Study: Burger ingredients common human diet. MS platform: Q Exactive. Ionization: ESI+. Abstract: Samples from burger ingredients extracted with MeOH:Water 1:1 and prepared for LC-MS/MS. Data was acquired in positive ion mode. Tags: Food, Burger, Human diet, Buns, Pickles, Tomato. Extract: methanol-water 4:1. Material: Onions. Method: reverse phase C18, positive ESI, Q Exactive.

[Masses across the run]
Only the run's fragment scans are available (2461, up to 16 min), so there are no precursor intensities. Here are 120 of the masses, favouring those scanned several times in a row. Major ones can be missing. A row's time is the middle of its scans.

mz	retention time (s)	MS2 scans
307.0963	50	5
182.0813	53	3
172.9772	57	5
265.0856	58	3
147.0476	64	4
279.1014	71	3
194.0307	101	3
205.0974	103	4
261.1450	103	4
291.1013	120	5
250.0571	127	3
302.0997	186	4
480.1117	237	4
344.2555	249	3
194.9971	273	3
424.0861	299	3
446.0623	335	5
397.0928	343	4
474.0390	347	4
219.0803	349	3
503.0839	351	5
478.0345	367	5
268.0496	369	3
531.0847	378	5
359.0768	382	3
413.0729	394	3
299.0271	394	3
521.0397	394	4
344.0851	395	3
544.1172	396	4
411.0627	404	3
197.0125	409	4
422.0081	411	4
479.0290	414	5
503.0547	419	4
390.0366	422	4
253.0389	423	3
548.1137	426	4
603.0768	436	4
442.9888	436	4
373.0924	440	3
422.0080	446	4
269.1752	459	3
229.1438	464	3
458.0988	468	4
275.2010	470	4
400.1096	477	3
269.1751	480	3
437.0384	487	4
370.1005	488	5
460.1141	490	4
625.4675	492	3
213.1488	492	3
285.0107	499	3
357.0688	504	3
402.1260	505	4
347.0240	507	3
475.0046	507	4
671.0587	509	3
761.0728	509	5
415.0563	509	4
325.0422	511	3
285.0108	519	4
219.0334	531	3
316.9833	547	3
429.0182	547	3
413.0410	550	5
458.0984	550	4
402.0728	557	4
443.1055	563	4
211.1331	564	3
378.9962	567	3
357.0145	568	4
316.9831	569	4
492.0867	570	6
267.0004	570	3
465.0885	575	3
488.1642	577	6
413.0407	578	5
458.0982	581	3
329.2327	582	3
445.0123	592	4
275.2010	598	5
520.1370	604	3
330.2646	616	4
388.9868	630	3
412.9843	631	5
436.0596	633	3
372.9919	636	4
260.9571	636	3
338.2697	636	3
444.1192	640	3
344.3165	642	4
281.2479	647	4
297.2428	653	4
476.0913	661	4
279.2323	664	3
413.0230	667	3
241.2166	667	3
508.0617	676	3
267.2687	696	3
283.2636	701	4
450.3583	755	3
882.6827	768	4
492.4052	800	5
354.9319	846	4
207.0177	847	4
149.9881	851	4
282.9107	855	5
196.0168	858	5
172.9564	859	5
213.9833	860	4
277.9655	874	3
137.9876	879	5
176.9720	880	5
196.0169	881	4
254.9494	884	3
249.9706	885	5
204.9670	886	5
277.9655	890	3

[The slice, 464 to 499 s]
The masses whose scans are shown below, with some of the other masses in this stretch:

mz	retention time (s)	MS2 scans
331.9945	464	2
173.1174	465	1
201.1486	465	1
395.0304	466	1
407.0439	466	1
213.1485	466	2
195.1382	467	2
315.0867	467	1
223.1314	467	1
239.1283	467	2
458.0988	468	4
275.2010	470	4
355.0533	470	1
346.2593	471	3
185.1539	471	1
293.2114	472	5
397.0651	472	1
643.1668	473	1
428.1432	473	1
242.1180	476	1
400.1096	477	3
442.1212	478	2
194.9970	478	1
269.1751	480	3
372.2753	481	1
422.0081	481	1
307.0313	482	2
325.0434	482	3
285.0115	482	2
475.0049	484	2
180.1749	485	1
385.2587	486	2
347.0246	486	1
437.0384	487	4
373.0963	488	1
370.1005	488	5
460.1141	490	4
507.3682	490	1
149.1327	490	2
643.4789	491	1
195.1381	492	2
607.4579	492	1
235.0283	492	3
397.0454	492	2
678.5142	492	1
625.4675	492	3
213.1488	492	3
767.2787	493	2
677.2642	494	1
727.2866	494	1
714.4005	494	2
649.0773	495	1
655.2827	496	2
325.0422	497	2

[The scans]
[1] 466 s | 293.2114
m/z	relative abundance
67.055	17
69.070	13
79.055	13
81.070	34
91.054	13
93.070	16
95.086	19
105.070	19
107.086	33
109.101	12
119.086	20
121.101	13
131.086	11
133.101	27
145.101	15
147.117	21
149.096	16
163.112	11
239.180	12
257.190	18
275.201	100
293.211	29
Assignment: Ion formula C18H29O3+; adduct and structure open. Likely class: Fatty Acyls.
Peaks: 293.211 C18H29O3+ (precursor); 275.201 C18H27O2+ (H2O lost); 257.190 C18H25O+ (2 H2O lost); 239.180 C18H23+ (3 H2O lost); 163.112 C11H15O+; 149.096 C10H13O+; 147.117 C11H15+; 145.101 C11H13+; 133.101 C10H13+; 131.086 C10H11+; 121.101 C9H13+; 119.086 C9H11+; 109.101 C8H13+; 107.086 C8H11+; 105.070 C8H9+; 95.086 C7H11+; 93.070 C7H9+; 91.054 C7H7+; 81.070 C6H9+; 79.055 C6H7+; 69.070 C5H9+; 67.055 C5H7+

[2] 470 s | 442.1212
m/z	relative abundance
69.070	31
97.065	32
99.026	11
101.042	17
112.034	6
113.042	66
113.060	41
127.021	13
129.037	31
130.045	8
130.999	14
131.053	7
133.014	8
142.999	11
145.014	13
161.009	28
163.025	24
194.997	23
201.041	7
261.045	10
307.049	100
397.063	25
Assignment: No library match. No confident formula. Neutral losses: C2H7N to 397.063. Low-mass fragments fit 113.060 C6H9O2+, 97.065 C6H9O+, 69.070 C5H9+.

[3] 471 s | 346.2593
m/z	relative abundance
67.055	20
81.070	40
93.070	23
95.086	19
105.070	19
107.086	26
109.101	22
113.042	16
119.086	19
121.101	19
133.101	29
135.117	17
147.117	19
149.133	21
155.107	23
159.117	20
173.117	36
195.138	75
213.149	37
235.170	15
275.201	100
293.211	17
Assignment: Ion C18H36NO5+, likely [M+NH4]+ of C18H32O5; structure open. Likely class: Fatty Acyls.
Peaks: 293.211 C18H29O3+ (2 H2O + NH3 lost); 275.201 C18H27O2+; 235.170 C15H23O2+; 213.149 C12H21O3+; 173.117 C9H17O3+; 159.117 C12H15+; 155.107 C9H15O2+; 149.133 C11H17+; 147.117 C11H15+; 135.117 C10H15+; 133.101 C10H13+; 121.101 C9H13+; 119.086 C9H11+; 109.101 C8H13+; 107.086 C8H11+; 105.070 C8H9+; 95.086 C7H11+; 93.070 C7H9+; 81.070 C6H9+; 67.055 C5H7+

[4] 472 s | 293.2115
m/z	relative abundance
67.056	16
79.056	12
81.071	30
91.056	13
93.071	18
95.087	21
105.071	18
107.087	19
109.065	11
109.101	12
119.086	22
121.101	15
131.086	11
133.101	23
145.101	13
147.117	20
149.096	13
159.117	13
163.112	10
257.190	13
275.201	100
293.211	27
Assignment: Ion formula C18H29O3+; adduct and structure open.
Peaks: 293.211 C18H29O3+ (precursor); 275.201 C18H27O2+ (H2O lost); 257.190 C18H25O+ (2 H2O lost); 163.112 C11H15O+; 159.117 C12H15+; 149.096 C10H13O+; 147.117 C11H15+; 145.101 C11H13+; 133.101 C10H13+; 131.086 C10H11+; 121.101 C9H13+; 119.086 C9H11+; 109.101 C8H13+; 109.065 C7H9O+

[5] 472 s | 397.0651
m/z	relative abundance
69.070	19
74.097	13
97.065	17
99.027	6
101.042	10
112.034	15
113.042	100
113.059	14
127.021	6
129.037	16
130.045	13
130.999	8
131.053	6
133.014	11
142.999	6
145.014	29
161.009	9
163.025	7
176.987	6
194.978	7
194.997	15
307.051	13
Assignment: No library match. No confident formula. Low-mass fragments fit 97.065 C6H9O+, 74.097 C4H12N+, 69.070 C5H9+.

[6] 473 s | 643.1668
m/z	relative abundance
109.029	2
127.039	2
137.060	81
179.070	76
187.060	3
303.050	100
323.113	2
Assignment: Ion formula C31H31O15+; adduct and structure open. Likely class: Flavonoids.
Peaks: 303.050 C15H11O7+; 179.070 C10H11O3+; 137.060 C8H9O2+

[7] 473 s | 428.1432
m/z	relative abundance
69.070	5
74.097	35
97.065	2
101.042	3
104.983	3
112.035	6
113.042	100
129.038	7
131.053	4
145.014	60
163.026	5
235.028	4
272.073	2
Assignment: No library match. No confident formula. Low-mass fragments fit 74.097 C4H12N+, 69.070 C5H9+.

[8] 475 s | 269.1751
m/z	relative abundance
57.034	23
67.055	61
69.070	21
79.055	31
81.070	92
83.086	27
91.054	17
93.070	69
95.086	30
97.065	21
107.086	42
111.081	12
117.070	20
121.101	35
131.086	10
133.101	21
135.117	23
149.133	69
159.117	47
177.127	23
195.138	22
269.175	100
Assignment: Ion formula C15H25O4+; adduct and structure open.
Peaks: 269.175 C15H25O4+ (precursor); 195.138 C12H19O2+ (C3H6O2 lost); 177.127 C12H17O+ (C3H8O3 lost); 159.117 C12H15+; 149.133 C11H17+; 135.117 C10H15+; 133.101 C10H13+; 131.086 C10H11+; 121.101 C9H13+; 117.070 C9H9+; 111.081 C7H11O+; 107.086 C8H11+; 97.065 C6H9O+; 95.086 C7H11+; 93.070 C7H9+; 91.054 C7H7+; 83.086 C6H11+; 81.070 C6H9+; 79.055 C6H7+; 69.070 C5H9+; 67.055 C5H7+; 57.034 C3H5O+

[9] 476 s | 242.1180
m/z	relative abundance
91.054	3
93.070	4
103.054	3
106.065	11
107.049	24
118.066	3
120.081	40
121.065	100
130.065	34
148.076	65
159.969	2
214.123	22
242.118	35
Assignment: Ion C15H16NO2+, likely [M+H]+ of C15H15NO2; structure open. Likely class: Stilbenes.
Peaks: 242.118 C15H16NO2+ (precursor); 214.123 C14H16NO+ (CO lost); 148.076 C9H10NO+ (C6H6O lost); 130.065 C9H8N+; 121.065 C8H9O+; 120.081 C8H10N+; 107.049 C7H7O+; 106.065 C7H8N+; 93.070 C7H9+
Candidates for C15H15NO2 [M+H]+, with the chance of each: 0.14 O=CNc1ccccc1CCc1ccc(O)cc1 (in silico); 0.86 not listed

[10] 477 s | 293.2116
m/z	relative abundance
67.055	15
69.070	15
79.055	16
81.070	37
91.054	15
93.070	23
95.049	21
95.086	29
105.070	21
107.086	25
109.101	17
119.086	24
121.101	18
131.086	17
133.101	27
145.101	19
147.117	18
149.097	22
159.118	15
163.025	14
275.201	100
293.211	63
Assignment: Ion formula C18H29O3+; adduct and structure open.
Peaks: 293.211 C18H29O3+ (precursor); 275.201 C18H27O2+ (H2O lost); 159.118 C12H15+; 149.097 C10H13O+; 147.117 C11H15+; 145.101 C11H13+; 133.101 C10H13+; 131.086 C10H11+; 121.101 C9H13+; 119.086 C9H11+; 109.101 C8H13+; 107.086 C8H11+; 105.070 C8H9+; 95.086 C7H11+; 95.049 C6H7O+; 93.070 C7H9+; 91.054 C7H7+; 81.070 C6H9+; 79.055 C6H7+; 69.070 C5H9+; 67.055 C5H7+

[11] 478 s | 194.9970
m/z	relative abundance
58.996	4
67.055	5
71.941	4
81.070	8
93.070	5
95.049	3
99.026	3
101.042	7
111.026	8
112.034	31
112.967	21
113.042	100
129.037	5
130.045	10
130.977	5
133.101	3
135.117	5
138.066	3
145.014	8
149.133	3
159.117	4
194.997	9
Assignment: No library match. No confident formula.

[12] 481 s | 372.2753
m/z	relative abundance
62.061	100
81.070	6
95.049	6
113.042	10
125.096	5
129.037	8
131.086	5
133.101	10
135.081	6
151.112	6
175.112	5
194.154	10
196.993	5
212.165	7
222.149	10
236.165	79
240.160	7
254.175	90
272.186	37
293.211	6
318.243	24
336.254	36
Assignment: Ion C20H38NO5+, likely [M+H]+ of C20H37NO5; structure open.
Peaks: 336.254 C20H34NO3+ (2 H2O lost); 318.243 C20H32NO2+ (3 H2O lost); 293.211 C18H29O3+; 272.186 C14H26NO4+; 254.175 C14H24NO3+; 240.160 C13H22NO3+; 212.165 C12H22NO2+; 194.154 C12H20NO+; 175.112 C12H15O+; 151.112 C10H15O+; 135.081 C9H11O+; 133.101 C10H13+; 131.086 C10H11+; 125.096 C8H13O+; 95.049 C6H7O+; 81.070 C6H9+; 62.061 C2H8NO+

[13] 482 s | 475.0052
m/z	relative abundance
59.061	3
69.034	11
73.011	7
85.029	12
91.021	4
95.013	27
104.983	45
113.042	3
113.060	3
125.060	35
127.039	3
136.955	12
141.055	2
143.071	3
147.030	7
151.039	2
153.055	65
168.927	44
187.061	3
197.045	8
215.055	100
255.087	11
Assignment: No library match. No confident formula. Low-mass fragments fit 153.055 C8H9O3+, 125.060 C7H9O2+, 95.013 C5H3O2+, 85.029 C4H5O2+, 69.034 C4H5O+.

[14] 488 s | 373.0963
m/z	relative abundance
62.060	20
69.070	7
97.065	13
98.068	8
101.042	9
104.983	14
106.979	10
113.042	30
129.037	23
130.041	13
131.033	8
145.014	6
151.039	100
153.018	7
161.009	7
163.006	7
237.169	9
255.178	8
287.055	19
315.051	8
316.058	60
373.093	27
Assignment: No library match. No confident formula. Low-mass fragments fit 130.041 C7H4N3+, 97.065 C6H9O+, 69.070 C5H9+, 62.060 C2H8NO+.

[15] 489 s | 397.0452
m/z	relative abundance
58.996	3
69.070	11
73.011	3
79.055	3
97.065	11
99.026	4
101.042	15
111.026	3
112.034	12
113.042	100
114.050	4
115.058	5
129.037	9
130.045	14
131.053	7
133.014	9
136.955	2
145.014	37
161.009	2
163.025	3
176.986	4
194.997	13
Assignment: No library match. Tentative formulas, best first: C14H13N4O8S+, score 0.70. Top candidate: [M+H]+ of C14H12N4O8S. Under C14H13N4O8S+: fragments: 129.037 C6H9OS+, 113.042 C6H9S+, 99.026 C5H7S+, 97.065 C6H9O+.

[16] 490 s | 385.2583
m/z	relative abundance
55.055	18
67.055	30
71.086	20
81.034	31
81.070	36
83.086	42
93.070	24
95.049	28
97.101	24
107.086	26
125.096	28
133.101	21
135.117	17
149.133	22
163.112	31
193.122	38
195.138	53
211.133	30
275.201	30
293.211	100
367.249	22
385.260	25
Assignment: Ion formula C21H37O6+; adduct and structure open.
Peaks: 385.260 C21H37O6+ (precursor); 367.249 C21H35O5+ (H2O lost); 293.211 C18H29O3+ (C3H8O3 lost); 275.201 C18H27O2+; 211.133 C12H19O3+; 195.138 C12H19O2+; 193.122 C12H17O2+; 163.112 C11H15O+; 149.133 C11H17+; 135.117 C10H15+; 133.101 C10H13+; 125.096 C8H13O+; 107.086 C8H11+; 97.101 C7H13+; 95.049 C6H7O+; 93.070 C7H9+; 83.086 C6H11+; 81.070 C6H9+; 81.034 C5H5O+; 71.086 C5H11+; 67.055 C5H7+; 55.055 C4H7+

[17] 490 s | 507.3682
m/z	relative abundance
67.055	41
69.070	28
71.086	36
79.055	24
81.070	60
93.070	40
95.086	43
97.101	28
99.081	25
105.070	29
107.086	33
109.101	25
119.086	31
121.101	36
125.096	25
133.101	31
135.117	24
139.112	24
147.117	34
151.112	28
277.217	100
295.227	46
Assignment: Ion formula C30H51O6+; adduct and structure open.
Peaks: 295.227 C18H31O3+; 277.217 C18H29O2+; 151.112 C10H15O+; 147.117 C11H15+; 139.112 C9H15O+; 135.117 C10H15+; 133.101 C10H13+; 125.096 C8H13O+; 121.101 C9H13+; 119.086 C9H11+; 109.101 C8H13+; 107.086 C8H11+; 105.070 C8H9+; 99.081 C6H11O+; 97.101 C7H13+; 95.086 C7H11+; 93.070 C7H9+; 81.070 C6H9+; 79.055 C6H7+; 71.086 C5H11+; 69.070 C5H9+; 67.055 C5H7+

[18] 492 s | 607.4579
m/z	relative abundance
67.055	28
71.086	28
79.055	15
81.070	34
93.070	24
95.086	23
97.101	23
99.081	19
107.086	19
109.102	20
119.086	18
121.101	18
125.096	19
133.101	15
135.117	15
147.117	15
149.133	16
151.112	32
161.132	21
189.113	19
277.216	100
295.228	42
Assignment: Ion formula C36H63O7+; adduct and structure open. This ion alone may not settle the call.
Peaks: 295.228 C18H31O3+; 277.216 C18H29O2+; 189.113 C9H17O4+; 161.132 C12H17+; 151.112 C10H15O+; 149.133 C11H17+; 147.117 C11H15+; 135.117 C10H15+; 133.101 C10H13+; 125.096 C8H13O+; 121.101 C9H13+; 119.086 C9H11+; 109.102 C8H13+; 107.086 C8H11+; 99.081 C6H11O+; 97.101 C7H13+; 95.086 C7H11+; 93.070 C7H9+; 81.070 C6H9+; 79.055 C6H7+; 71.086 C5H11+; 67.055 C5H7+

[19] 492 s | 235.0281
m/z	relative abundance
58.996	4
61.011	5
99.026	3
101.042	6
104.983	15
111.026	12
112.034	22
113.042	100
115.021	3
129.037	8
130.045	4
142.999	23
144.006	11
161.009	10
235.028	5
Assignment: Ion formula C9H15OS3+; adduct and structure open.
Peaks: 235.028 C9H15OS3+ (precursor); 161.009 C6H9OS2+ (C3H6S lost); 142.999 C6H7S2+ (C3H8OS lost); 129.037 C6H9OS+; 113.042 C6H9S+; 111.026 C6H7S+; 104.983 C3H5S2+; 101.042 C5H9S+; 61.011 C2H5S+; 58.996 C2H3S+

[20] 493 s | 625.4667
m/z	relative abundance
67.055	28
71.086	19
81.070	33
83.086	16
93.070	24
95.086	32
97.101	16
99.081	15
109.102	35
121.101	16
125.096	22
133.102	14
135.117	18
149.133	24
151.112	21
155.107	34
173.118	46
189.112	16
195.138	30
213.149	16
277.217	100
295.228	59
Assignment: Ion formula C36H65O8+; adduct and structure open. This scan alone may not settle the call.
Peaks: 295.228 C18H31O3+; 277.217 C18H29O2+; 213.149 C12H21O3+; 195.138 C12H19O2+; 189.112 C9H17O4+; 173.118 C9H17O3+; 155.107 C9H15O2+; 151.112 C10H15O+; 149.133 C11H17+; 135.117 C10H15+; 133.102 C10H13+; 125.096 C8H13O+; 121.101 C9H13+; 109.102 C8H13+; 99.081 C6H11O+; 97.101 C7H13+; 95.086 C7H11+; 93.070 C7H9+; 83.086 C6H11+; 81.070 C6H9+; 71.086 C5H11+; 67.055 C5H7+

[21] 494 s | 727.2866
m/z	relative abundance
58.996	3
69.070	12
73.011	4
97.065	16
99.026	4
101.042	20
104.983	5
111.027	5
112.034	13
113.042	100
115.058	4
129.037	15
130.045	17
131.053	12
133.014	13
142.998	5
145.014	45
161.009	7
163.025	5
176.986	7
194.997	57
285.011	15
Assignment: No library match. No confident formula. Low-mass fragments fit 97.065 C6H9O+, 69.070 C5H9+.

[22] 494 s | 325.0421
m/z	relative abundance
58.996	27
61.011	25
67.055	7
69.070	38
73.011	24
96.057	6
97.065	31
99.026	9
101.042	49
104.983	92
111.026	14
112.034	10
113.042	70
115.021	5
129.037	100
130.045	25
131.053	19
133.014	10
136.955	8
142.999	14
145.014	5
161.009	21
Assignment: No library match. Tentative formulas, best first: C12H13N4O3S2+, score 0.08. Low-mass fragments fit 97.065 C6H9O+, 69.070 C5H9+, 67.055 C5H7+.

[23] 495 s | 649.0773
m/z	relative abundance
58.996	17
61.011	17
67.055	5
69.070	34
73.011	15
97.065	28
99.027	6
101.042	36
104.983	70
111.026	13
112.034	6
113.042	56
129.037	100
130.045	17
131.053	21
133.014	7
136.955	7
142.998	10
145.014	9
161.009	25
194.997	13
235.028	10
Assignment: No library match. No confident formula. Low-mass fragments fit 97.065 C6H9O+, 69.070 C5H9+.

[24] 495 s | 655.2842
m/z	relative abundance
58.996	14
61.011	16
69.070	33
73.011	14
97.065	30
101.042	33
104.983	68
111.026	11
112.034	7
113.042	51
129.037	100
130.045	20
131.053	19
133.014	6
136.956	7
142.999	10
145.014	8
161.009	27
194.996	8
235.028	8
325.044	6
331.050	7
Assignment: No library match. No confident formula. Low-mass fragments fit 97.065 C6H9O+, 69.070 C5H9+.

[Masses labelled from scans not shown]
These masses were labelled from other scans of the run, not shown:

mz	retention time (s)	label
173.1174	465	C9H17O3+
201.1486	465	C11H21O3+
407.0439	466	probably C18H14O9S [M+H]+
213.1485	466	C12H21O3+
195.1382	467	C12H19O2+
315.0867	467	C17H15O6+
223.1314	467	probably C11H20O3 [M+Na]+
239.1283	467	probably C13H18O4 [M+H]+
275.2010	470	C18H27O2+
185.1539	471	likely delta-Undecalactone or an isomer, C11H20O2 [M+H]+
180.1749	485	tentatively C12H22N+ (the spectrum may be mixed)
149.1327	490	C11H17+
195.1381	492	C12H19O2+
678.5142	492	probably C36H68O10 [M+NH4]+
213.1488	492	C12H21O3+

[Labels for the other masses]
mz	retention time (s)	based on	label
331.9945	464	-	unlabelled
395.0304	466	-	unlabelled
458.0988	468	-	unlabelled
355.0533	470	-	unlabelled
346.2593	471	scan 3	probably C18H32O5 [M+NH4]+
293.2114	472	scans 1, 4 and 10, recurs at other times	C18H29O3+ (perhaps background, or a peak's tail)
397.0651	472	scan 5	unlabelled
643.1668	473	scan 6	C31H31O15+
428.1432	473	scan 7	unlabelled
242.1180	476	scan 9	probably C15H15NO2 [M+H]+
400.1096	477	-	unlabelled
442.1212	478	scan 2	unlabelled
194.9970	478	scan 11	unlabelled
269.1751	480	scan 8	C15H25O4+
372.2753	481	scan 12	probably C20H37NO5 [M+H]+
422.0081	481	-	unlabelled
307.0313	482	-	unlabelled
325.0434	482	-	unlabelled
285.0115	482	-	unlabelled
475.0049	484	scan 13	unlabelled
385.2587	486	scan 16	C21H37O6+
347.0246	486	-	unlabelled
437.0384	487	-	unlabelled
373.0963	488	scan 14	unlabelled
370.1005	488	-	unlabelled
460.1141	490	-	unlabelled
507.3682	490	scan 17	C30H51O6+
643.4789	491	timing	probably [M+H-H2O]+ of the molecule that gives 678.5142 (C36H68O10)
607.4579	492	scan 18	probably C36H63O7+
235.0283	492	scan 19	C9H15OS3+
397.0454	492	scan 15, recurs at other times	unlabelled (perhaps background, or a peak's tail)
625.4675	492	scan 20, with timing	probably [M+H-2H2O]+ of the molecule that gives 678.5142 (C36H68O10)
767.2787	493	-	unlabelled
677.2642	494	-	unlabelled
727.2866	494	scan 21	unlabelled
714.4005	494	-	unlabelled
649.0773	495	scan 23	unlabelled
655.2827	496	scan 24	unlabelled
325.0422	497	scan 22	unlabelled

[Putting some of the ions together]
- At 492 s, 3 masses probably come from one molecule, C36H68O10: 678.5142 [M+NH4]+, 643.4789 [M+H-H2O]+ and 625.4675 [M+H-2H2O]+.